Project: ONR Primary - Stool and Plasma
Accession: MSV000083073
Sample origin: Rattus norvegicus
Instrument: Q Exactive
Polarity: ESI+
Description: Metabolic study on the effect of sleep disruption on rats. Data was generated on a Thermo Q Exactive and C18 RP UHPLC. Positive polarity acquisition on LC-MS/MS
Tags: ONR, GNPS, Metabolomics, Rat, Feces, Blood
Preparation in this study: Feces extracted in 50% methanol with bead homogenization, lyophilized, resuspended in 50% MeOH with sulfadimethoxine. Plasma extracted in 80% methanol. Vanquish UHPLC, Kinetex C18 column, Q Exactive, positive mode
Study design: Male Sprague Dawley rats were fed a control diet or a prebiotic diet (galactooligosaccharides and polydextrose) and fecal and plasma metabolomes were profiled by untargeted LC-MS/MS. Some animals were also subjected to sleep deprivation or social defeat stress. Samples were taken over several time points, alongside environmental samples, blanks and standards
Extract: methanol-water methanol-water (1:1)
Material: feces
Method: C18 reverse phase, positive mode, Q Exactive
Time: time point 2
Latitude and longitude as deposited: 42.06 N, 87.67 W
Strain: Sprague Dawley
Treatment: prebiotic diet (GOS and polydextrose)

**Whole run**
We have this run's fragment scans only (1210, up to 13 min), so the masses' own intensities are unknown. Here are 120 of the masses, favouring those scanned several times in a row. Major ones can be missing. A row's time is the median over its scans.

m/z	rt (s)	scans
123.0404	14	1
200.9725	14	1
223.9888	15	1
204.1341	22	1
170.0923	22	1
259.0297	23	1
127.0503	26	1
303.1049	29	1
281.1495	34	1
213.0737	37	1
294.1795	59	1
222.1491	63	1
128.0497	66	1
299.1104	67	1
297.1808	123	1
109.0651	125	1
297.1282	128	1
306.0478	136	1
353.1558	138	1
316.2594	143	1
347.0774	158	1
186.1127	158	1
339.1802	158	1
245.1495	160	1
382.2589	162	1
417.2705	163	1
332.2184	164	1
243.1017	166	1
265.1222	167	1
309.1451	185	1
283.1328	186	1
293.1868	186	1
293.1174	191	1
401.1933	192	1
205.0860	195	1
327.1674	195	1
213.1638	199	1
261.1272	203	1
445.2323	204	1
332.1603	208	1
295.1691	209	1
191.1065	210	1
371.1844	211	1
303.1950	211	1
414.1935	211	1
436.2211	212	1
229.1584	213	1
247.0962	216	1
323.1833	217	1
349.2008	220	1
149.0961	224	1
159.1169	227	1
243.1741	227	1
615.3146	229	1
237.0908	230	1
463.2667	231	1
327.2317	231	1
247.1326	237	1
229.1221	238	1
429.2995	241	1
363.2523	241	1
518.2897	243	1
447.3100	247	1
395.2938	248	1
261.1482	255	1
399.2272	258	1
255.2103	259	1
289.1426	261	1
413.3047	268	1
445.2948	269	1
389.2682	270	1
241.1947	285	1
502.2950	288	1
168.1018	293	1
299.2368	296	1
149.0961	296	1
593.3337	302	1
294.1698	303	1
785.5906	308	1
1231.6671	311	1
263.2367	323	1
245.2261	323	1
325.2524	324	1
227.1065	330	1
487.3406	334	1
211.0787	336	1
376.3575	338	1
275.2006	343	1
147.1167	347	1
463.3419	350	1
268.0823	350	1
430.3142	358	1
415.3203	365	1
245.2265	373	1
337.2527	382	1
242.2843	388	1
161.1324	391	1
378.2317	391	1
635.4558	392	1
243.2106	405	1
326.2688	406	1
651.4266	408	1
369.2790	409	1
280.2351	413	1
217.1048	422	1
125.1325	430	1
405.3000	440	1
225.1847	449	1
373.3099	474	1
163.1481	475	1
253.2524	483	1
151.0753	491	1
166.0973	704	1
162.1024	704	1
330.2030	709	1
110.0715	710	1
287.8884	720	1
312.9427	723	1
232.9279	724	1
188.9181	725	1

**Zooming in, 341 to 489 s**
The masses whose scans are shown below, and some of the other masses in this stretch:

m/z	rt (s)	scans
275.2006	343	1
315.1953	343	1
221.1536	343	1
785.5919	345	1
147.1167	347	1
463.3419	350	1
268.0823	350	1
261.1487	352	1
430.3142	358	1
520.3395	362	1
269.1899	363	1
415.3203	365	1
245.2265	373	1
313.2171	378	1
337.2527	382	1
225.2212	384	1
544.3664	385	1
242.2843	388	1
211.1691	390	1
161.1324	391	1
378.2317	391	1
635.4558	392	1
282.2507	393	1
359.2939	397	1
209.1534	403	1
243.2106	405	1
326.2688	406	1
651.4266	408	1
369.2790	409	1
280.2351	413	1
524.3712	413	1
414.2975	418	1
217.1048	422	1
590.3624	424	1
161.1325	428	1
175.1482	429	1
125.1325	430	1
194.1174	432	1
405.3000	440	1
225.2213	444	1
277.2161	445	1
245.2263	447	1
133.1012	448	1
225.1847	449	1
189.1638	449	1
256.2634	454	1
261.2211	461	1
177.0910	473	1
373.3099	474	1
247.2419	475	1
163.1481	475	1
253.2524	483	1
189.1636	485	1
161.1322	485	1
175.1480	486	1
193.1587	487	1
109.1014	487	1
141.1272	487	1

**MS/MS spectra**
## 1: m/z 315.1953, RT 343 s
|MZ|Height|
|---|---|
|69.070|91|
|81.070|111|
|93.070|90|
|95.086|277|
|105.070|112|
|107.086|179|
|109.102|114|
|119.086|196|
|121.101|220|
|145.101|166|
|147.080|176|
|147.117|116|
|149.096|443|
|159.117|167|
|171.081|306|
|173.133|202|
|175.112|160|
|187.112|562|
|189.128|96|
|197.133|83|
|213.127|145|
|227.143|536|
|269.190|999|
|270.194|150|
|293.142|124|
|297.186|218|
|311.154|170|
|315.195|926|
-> The ion is C20H27O3+.
Peak formulas, by exact mass:
- 69.070: C5H9+
- 81.070: C6H9+
- 93.070: C7H9+
- 95.086: C7H11+
- 105.070: C8H9+
- 107.086: C8H11+
- 109.102: C8H13+
- 119.086: C9H11+
- 121.101: C9H13+
- 145.101: C11H13+
- 147.080: C10H11O+
- 147.117: C11H15+
- 149.096: C10H13O+
- 159.117: C12H15+
- 171.081: C12H11O+
- 173.133: C13H17+
- 175.112: C12H15O+
- 187.112: C13H15O+
- 189.128: C13H17O+
- 197.133: C15H17+
- 213.127: C15H17O+
- 227.143: C16H19O+ loss of C4H8O2
- 269.190: C19H25O+ loss of CH2O2
- 297.186: C20H25O2+ loss of H2O
- 315.195: C20H27O3+ precursor

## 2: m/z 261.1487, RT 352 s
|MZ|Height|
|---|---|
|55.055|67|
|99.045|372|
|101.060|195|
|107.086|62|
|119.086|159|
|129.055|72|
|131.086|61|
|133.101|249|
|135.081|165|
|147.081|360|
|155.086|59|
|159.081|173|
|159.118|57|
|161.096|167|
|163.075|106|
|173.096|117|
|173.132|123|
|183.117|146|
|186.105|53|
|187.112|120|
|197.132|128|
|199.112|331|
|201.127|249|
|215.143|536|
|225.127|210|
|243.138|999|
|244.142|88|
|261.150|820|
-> Ion C16H21O3+, likely [M+H]+ of C16H20O3; structure open.
Candidates, with the chance of each:
- 6% CC(O)C=CC1C=CC(=O)C1=CCCCCCC(=O)O as [M+H-H2O]+
- 5% CC=CCC1C=CC(=O)C1=CCC1CCCC(=O)O1 as [M+H]+
- 89% other
Peak formulas, by exact mass:
- 55.055: C4H7+
- 99.045: C5H7O2+
- 101.060: C5H9O2+
- 107.086: C8H11+
- 119.086: C9H11+
- 129.055: C6H9O3+
- 131.086: C10H11+
- 133.101: C10H13+
- 135.081: C9H11O+
- 147.081: C10H11O+
- 155.086: C12H11+
- 159.081: C11H11O+
- 159.118: C12H15+
- 161.096: C11H13O+
- 163.075: C10H11O2+ loss of C6H10O
- 173.096: C12H13O+ loss of C4H8O2
- 173.132: C13H17+ loss of C3H4O3
- 183.117: C14H15+ loss of C2H6O3
- 187.112: C13H15O+ loss of C3H6O2
- 197.132: C15H17+ loss of CH2O2 + H2O
- 199.112: C14H15O+ loss of C2H6O2
- 201.127: C14H17O+ loss of C2H4O2
- 215.143: C15H19O+ loss of CH2O2
- 225.127: C16H17O+ loss of 2 H2O
- 243.138: C16H19O2+ loss of H2O
- 261.150: C16H21O3+ precursor

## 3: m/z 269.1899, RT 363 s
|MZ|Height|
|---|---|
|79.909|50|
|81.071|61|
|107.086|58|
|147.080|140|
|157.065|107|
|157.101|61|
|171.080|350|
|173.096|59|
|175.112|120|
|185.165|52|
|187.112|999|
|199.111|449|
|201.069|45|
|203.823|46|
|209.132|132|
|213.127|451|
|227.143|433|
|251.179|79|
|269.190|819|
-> The ion is C19H25O+. Class: Prenol lipids.
Candidates, with the chance of each:
- 19% CC1CCCC2(C)C1=CC(=O)c1cc(C(C)C)ccc12 as [M+H]+
- 16% 19-Nor-4-hydroxyabieta-8,11,13-trien-7-one, CC(C)c1ccc2c(c1)C(=O)CC1C(C)(O)CCCC21C as [M+H-H2O]+
- 65% other
Peak formulas, by exact mass:
- 81.071: C6H9+
- 107.086: C8H11+
- 147.080: C10H11O+
- 157.065: C11H9O+
- 157.101: C12H13+
- 171.080: C12H11O+ loss of C7H14
- 173.096: C12H13O+ loss of C7H12
- 175.112: C12H15O+ loss of C7H10
- 187.112: C13H15O+ loss of C6H10
- 199.111: C14H15O+ loss of C5H10
- 209.132: C16H17+ loss of C3H8O
- 213.127: C15H17O+ loss of C4H8
- 227.143: C16H19O+ loss of C3H6
- 251.179: C19H23+ loss of H2O
- 269.190: C19H25O+ precursor

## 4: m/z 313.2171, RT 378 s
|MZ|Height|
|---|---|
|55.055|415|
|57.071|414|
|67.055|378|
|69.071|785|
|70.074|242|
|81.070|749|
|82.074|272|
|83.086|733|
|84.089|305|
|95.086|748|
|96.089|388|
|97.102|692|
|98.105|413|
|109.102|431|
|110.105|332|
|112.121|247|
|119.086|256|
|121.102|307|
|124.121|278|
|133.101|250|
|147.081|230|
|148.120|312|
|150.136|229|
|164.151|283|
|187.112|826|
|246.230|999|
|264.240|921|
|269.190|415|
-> Tentative composition C21H29O2+. This scan alone may not settle the call.
Peak formulas, by exact mass:
- 55.055: C4H7+
- 57.071: C4H9+
- 67.055: C5H7+
- 69.071: C5H9+
- 81.070: C6H9+
- 83.086: C6H11+
- 95.086: C7H11+
- 97.102: C7H13+
- 109.102: C8H13+
- 119.086: C9H11+
- 121.102: C9H13+
- 133.101: C10H13+
- 147.081: C10H11O+
- 187.112: C13H15O+
- 269.190: C19H25O+ loss of C2H4O

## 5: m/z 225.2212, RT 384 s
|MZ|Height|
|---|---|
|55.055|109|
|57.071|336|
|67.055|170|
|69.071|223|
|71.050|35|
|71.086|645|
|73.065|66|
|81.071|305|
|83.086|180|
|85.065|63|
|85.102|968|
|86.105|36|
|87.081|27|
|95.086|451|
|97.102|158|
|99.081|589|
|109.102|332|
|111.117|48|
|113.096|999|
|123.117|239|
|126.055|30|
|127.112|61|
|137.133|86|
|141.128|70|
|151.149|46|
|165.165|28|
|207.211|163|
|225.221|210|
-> Ion C15H29O+, likely [M+H]+ of C15H28O; structure open.
Peak formulas, by exact mass:
- 55.055: C4H7+
- 57.071: C4H9+
- 67.055: C5H7+
- 69.071: C5H9+
- 71.086: C5H11+
- 73.065: C4H9O+
- 81.071: C6H9+
- 83.086: C6H11+
- 85.065: C5H9O+
- 85.102: C6H13+
- 95.086: C7H11+
- 97.102: C7H13+
- 99.081: C6H11O+
- 109.102: C8H13+
- 111.117: C8H15+
- 113.096: C7H13O+
- 123.117: C9H15+
- 127.112: C8H15O+ loss of C7H14
- 137.133: C10H17+ loss of C5H12O
- 141.128: C9H17O+ loss of C6H12
- 151.149: C11H19+ loss of C4H10O
- 207.211: C15H27+ loss of H2O
- 225.221: C15H29O+ precursor

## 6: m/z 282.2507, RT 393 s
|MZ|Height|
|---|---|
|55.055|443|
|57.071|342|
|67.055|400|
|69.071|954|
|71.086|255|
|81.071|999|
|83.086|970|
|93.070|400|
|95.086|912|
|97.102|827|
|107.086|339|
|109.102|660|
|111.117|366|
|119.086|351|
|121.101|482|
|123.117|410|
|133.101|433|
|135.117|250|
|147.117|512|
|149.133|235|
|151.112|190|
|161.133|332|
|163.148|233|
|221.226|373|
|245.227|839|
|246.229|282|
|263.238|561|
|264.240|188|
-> Tentative composition C18H33O2+. The selected precursor is its M+1 isotope peak.

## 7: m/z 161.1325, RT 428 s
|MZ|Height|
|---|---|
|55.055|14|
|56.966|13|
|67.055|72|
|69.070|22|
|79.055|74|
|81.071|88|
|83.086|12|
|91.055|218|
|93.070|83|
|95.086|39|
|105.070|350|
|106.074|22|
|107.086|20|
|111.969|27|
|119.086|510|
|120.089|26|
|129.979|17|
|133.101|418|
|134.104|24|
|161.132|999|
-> The ion is C12H17+.
Peak formulas, by exact mass:
- 67.055: C5H7+ loss of C7H10
- 69.070: C5H9+ loss of C7H8
- 79.055: C6H7+ loss of C6H10
- 81.071: C6H9+ loss of C6H8
- 91.055: C7H7+ loss of C5H10
- 93.070: C7H9+ loss of C5H8
- 95.086: C7H11+ loss of C5H6
- 105.070: C8H9+ loss of C4H8
- 119.086: C9H11+ loss of C3H6
- 133.101: C10H13+ loss of C2H4
- 161.132: C12H17+ precursor

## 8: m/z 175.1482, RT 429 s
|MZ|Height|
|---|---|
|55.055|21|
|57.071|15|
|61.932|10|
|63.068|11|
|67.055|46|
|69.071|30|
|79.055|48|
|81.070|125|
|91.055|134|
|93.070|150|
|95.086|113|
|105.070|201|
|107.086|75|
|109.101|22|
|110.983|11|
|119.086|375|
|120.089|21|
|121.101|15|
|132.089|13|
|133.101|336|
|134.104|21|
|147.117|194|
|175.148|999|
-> The ion is C13H19+.
Peak formulas, by exact mass:
- 55.055: C4H7+
- 67.055: C5H7+
- 69.071: C5H9+
- 79.055: C6H7+ loss of C7H12
- 81.070: C6H9+ loss of C7H10
- 91.055: C7H7+ loss of C6H12
- 93.070: C7H9+ loss of C6H10
- 95.086: C7H11+ loss of C6H8
- 105.070: C8H9+ loss of C5H10
- 107.086: C8H11+ loss of C5H8
- 109.101: C8H13+ loss of C5H6
- 119.086: C9H11+ loss of C4H8
- 133.101: C10H13+ loss of C3H6
- 147.117: C11H15+ loss of C2H4
- 175.148: C13H19+ precursor

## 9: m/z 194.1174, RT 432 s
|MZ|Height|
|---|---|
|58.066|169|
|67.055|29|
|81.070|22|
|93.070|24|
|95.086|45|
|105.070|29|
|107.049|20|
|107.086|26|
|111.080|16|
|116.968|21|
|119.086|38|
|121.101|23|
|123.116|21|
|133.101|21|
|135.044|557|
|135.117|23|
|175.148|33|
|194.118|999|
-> The ion is C11H16NO2+.
Peak formulas, by exact mass:
- 58.066: C3H8N+
- 67.055: C5H7+
- 81.070: C6H9+
- 93.070: C7H9+
- 95.086: C7H11+ loss of C4H5NO2
- 105.070: C8H9+ loss of C3H7NO2
- 107.086: C8H11+ loss of C3H5NO2
- 119.086: C9H11+ loss of C2H5NO2
- 121.101: C9H13+ loss of C2H3NO2
- 135.044: C8H7O2+ loss of C3H9N
- 135.117: C10H15+ loss of CHNO2
- 194.118: C11H16NO2+ precursor

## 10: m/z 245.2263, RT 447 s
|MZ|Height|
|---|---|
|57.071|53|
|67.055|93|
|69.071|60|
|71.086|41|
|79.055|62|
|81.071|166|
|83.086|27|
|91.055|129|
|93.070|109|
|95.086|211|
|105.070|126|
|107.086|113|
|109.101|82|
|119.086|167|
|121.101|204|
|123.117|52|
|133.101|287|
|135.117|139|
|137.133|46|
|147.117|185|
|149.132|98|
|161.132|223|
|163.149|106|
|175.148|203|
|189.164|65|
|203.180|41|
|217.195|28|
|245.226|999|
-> The ion is C18H29+.
Peak formulas, by exact mass:
- 57.071: C4H9+
- 67.055: C5H7+
- 69.071: C5H9+
- 71.086: C5H11+
- 79.055: C6H7+
- 81.071: C6H9+
- 83.086: C6H11+
- 91.055: C7H7+
- 93.070: C7H9+
- 95.086: C7H11+
- 105.070: C8H9+
- 107.086: C8H11+
- 109.101: C8H13+
- 119.086: C9H11+
- 121.101: C9H13+
- 123.117: C9H15+
- 133.101: C10H13+
- 135.117: C10H15+
- 137.133: C10H17+
- 147.117: C11H15+ loss of C7H14
- 149.132: C11H17+ loss of C7H12
- 161.132: C12H17+ loss of C6H12
- 163.149: C12H19+ loss of C6H10
- 175.148: C13H19+ loss of C5H10
- 189.164: C14H21+ loss of C4H8
- 203.180: C15H23+ loss of C3H6
- 217.195: C16H25+ loss of C2H4
- 245.226: C18H29+ precursor

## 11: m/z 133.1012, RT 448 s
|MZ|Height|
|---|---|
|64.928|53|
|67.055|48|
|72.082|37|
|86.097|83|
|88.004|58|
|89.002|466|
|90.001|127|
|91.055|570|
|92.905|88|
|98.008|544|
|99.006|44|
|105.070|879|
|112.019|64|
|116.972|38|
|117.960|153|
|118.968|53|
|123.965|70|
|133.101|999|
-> The ion is C10H13+.
Peak formulas, by exact mass:
- 67.055: C5H7+ loss of C5H6
- 91.055: C7H7+ loss of C3H6
- 105.070: C8H9+ loss of C2H4
- 133.101: C10H13+ precursor

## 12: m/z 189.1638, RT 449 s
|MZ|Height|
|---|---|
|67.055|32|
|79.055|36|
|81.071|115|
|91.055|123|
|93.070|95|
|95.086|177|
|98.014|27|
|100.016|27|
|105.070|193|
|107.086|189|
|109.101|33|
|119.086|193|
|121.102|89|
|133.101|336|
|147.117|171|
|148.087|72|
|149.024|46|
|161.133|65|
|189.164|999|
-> The ion is C14H21+.
Peak formulas, by exact mass:
- 67.055: C5H7+
- 79.055: C6H7+
- 81.071: C6H9+
- 91.055: C7H7+ loss of C7H14
- 93.070: C7H9+ loss of C7H12
- 95.086: C7H11+ loss of C7H10
- 105.070: C8H9+ loss of C6H12
- 107.086: C8H11+ loss of C6H10
- 109.101: C8H13+ loss of C6H8
- 119.086: C9H11+ loss of C5H10
- 121.102: C9H13+ loss of C5H8
- 133.101: C10H13+ loss of C4H8
- 147.117: C11H15+ loss of C3H6
- 161.133: C12H17+ loss of C2H4
- 189.164: C14H21+ precursor

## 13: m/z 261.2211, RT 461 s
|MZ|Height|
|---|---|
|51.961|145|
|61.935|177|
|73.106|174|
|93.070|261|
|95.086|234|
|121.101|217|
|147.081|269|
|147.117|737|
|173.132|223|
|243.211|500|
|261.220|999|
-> The ion is C18H29O+. Class: Steroids and steroid derivatives.
Candidates for C18H28O [M+H]+, with the chance of each:
- 12% CC12CCC3C4CCCCC4CCC3C1CCC2=O
- 5% CC12C=CCC1C1CCC3CC(O)CCC3C1CC2 (in silico)
- 83% other
Peak formulas, by exact mass:
- 93.070: C7H9+
- 95.086: C7H11+
- 121.101: C9H13+
- 147.081: C10H11O+
- 147.117: C11H15+
- 173.132: C13H17+ loss of C5H12O
- 243.211: C18H27+ loss of H2O
- 261.220: C18H29O+ precursor

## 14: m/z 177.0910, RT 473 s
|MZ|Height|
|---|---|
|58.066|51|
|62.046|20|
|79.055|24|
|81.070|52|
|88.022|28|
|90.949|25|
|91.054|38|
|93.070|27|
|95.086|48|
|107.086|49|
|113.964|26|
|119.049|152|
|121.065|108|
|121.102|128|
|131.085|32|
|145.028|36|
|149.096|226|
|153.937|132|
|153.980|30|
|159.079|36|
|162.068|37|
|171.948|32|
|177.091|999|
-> The ion is C11H13O2+.
Candidates for C11H12O2 [M+H]+, with the chance of each:
- 20% Allyl phenylacetate, C=CCOC(=O)Cc1ccccc1
- 8% 3-(4-methoxyphenyl)-2-methylprop-2-enal, COc1ccc(C=C(C)C=O)cc1
- 72% other
Peak formulas, by exact mass:
- 79.055: C6H7+ loss of C5H6O2
- 81.070: C6H9+ loss of C5H4O2
- 91.054: C7H7+ loss of C4H6O2
- 93.070: C7H9+ loss of C4H4O2
- 95.086: C7H11+ loss of C4H2O2
- 107.086: C8H11+ loss of C3H2O2
- 119.049: C8H7O+ loss of C3H6O
- 121.065: C8H9O+ loss of C3H4O
- 121.102: C9H13+ loss of C2O2
- 131.085: C10H11+ loss of CH2O2
- 149.096: C10H13O+ loss of CO
- 162.068: C10H10O2+•
- 177.091: C11H13O2+ precursor

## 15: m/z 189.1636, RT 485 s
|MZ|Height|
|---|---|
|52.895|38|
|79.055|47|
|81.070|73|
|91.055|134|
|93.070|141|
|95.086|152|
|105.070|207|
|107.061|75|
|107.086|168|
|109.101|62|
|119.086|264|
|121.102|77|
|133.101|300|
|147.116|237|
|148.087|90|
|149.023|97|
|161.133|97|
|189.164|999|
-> The ion is C14H21+.
Peak formulas, by exact mass:
- 79.055: C6H7+
- 81.070: C6H9+
- 91.055: C7H7+ loss of C7H14
- 93.070: C7H9+ loss of C7H12
- 95.086: C7H11+ loss of C7H10
- 105.070: C8H9+ loss of C6H12
- 107.086: C8H11+ loss of C6H10
- 109.101: C8H13+ loss of C6H8
- 119.086: C9H11+ loss of C5H10
- 121.102: C9H13+ loss of C5H8
- 133.101: C10H13+ loss of C4H8
- 147.116: C11H15+ loss of C3H6
- 161.133: C12H17+ loss of C2H4
- 189.164: C14H21+ precursor

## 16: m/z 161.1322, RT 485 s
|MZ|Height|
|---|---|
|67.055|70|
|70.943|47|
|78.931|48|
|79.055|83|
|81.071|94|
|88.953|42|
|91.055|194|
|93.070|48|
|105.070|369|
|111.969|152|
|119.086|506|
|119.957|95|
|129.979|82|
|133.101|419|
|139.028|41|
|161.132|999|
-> The ion is C12H17+.
Peak formulas, by exact mass:
- 67.055: C5H7+ loss of C7H10
- 79.055: C6H7+ loss of C6H10
- 81.071: C6H9+ loss of C6H8
- 91.055: C7H7+ loss of C5H10
- 93.070: C7H9+ loss of C5H8
- 105.070: C8H9+ loss of C4H8
- 119.086: C9H11+ loss of C3H6
- 133.101: C10H13+ loss of C2H4
- 161.132: C12H17+ precursor

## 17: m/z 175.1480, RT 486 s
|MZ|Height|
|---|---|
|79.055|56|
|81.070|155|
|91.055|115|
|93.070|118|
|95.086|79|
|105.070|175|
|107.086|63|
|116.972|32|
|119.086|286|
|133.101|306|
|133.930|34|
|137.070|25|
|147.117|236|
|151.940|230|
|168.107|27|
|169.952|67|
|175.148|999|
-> The ion is C13H19+.
Peak formulas, by exact mass:
- 79.055: C6H7+ loss of C7H12
- 81.070: C6H9+ loss of C7H10
- 91.055: C7H7+ loss of C6H12
- 93.070: C7H9+ loss of C6H10
- 95.086: C7H11+ loss of C6H8
- 105.070: C8H9+ loss of C5H10
- 107.086: C8H11+ loss of C5H8
- 119.086: C9H11+ loss of C4H8
- 133.101: C10H13+ loss of C3H6
- 147.117: C11H15+ loss of C2H4
- 175.148: C13H19+ precursor

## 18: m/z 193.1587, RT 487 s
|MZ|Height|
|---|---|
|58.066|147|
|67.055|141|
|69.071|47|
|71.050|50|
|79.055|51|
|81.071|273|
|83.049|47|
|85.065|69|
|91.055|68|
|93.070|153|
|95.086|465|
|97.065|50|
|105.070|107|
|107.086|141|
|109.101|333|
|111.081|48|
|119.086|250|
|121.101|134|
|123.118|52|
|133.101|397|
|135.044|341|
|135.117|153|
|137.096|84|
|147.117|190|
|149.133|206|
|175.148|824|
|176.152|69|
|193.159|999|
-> The ion is C13H21O+.
Peak formulas, by exact mass:
- 67.055: C5H7+
- 69.071: C5H9+
- 71.050: C4H7O+
- 79.055: C6H7+
- 81.071: C6H9+
- 83.049: C5H7O+
- 85.065: C5H9O+
- 91.055: C7H7+
- 93.070: C7H9+
- 95.086: C7H11+ loss of C6H10O
- 97.065: C6H9O+ loss of C7H12
- 105.070: C8H9+ loss of C5H12O
- 107.086: C8H11+ loss of C5H10O
- 109.101: C8H13+ loss of C5H8O
- 111.081: C7H11O+ loss of C6H10
- 119.086: C9H11+ loss of C4H10O
- 121.101: C9H13+ loss of C4H8O
- 123.118: C9H15+ loss of C4H6O
- 133.101: C10H13+ loss of C3H8O
- 135.117: C10H15+ loss of C3H6O
- 137.096: C9H13O+ loss of C4H8
- 147.117: C11H15+ loss of C2H6O
- 149.133: C11H17+ loss of C2H4O
- 175.148: C13H19+ loss of H2O
- 193.159: C13H21O+ precursor

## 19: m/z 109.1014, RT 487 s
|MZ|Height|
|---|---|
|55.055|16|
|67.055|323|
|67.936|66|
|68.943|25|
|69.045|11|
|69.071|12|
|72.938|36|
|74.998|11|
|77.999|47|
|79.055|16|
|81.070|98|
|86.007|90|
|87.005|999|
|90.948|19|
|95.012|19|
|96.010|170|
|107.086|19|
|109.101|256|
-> The ion is C8H13+. May be an in-source fragment. Some main peaks are unassigned, so the spectrum may be mixed.

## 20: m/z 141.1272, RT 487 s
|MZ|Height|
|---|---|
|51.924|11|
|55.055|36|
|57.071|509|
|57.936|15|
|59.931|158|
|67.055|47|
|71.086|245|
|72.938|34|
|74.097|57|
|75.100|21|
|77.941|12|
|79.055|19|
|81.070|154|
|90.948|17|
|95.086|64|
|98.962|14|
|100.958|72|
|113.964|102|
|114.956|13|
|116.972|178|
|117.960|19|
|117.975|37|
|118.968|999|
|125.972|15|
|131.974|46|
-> Tentative composition C9H17O+. Another ion of the same compound would help confirm this. Some main peaks are unassigned, so the spectrum may be mixed.

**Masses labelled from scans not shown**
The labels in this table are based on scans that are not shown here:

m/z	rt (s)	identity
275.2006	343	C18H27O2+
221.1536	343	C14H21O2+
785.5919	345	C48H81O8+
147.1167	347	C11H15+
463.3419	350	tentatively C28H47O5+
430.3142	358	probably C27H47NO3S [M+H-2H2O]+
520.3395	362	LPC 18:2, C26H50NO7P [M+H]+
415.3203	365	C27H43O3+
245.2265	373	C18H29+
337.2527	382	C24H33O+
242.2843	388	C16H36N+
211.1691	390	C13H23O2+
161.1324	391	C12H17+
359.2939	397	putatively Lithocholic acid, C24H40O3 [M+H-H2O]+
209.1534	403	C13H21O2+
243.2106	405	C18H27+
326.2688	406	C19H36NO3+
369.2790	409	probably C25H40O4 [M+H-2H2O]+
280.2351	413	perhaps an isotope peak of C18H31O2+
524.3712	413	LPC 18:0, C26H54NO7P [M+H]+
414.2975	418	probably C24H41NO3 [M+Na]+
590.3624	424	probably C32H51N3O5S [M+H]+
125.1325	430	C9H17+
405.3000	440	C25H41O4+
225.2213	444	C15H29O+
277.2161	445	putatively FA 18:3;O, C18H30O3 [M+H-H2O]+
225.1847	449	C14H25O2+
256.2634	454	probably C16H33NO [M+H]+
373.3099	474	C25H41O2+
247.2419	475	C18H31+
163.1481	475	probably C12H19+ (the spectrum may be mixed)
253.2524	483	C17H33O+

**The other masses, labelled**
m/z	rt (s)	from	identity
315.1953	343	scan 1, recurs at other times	C20H27O3+ (perhaps background, or a peak's tail)
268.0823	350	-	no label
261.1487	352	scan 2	probably C16H20O3 [M+H]+
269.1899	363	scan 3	C19H25O+
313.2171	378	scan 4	tentatively C21H29O2+
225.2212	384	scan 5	probably C15H28O [M+H]+
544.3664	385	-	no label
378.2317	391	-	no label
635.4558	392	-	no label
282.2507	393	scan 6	perhaps an isotope peak of C18H33O2+
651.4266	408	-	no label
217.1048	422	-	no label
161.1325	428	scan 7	C12H17+
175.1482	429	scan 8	C13H19+
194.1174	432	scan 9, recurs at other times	C11H16NO2+ (perhaps background, or a peak's tail)
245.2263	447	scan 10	C18H29+
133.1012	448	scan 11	C10H13+
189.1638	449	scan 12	C14H21+
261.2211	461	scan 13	C18H29O+
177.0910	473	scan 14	C11H13O2+
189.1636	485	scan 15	C14H21+
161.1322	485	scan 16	C12H17+
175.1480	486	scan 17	C13H19+
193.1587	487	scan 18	C13H21O+
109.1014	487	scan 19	probably C8H13+ (the spectrum may be mixed)
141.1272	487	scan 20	tentatively C9H17O+ (the spectrum may be mixed)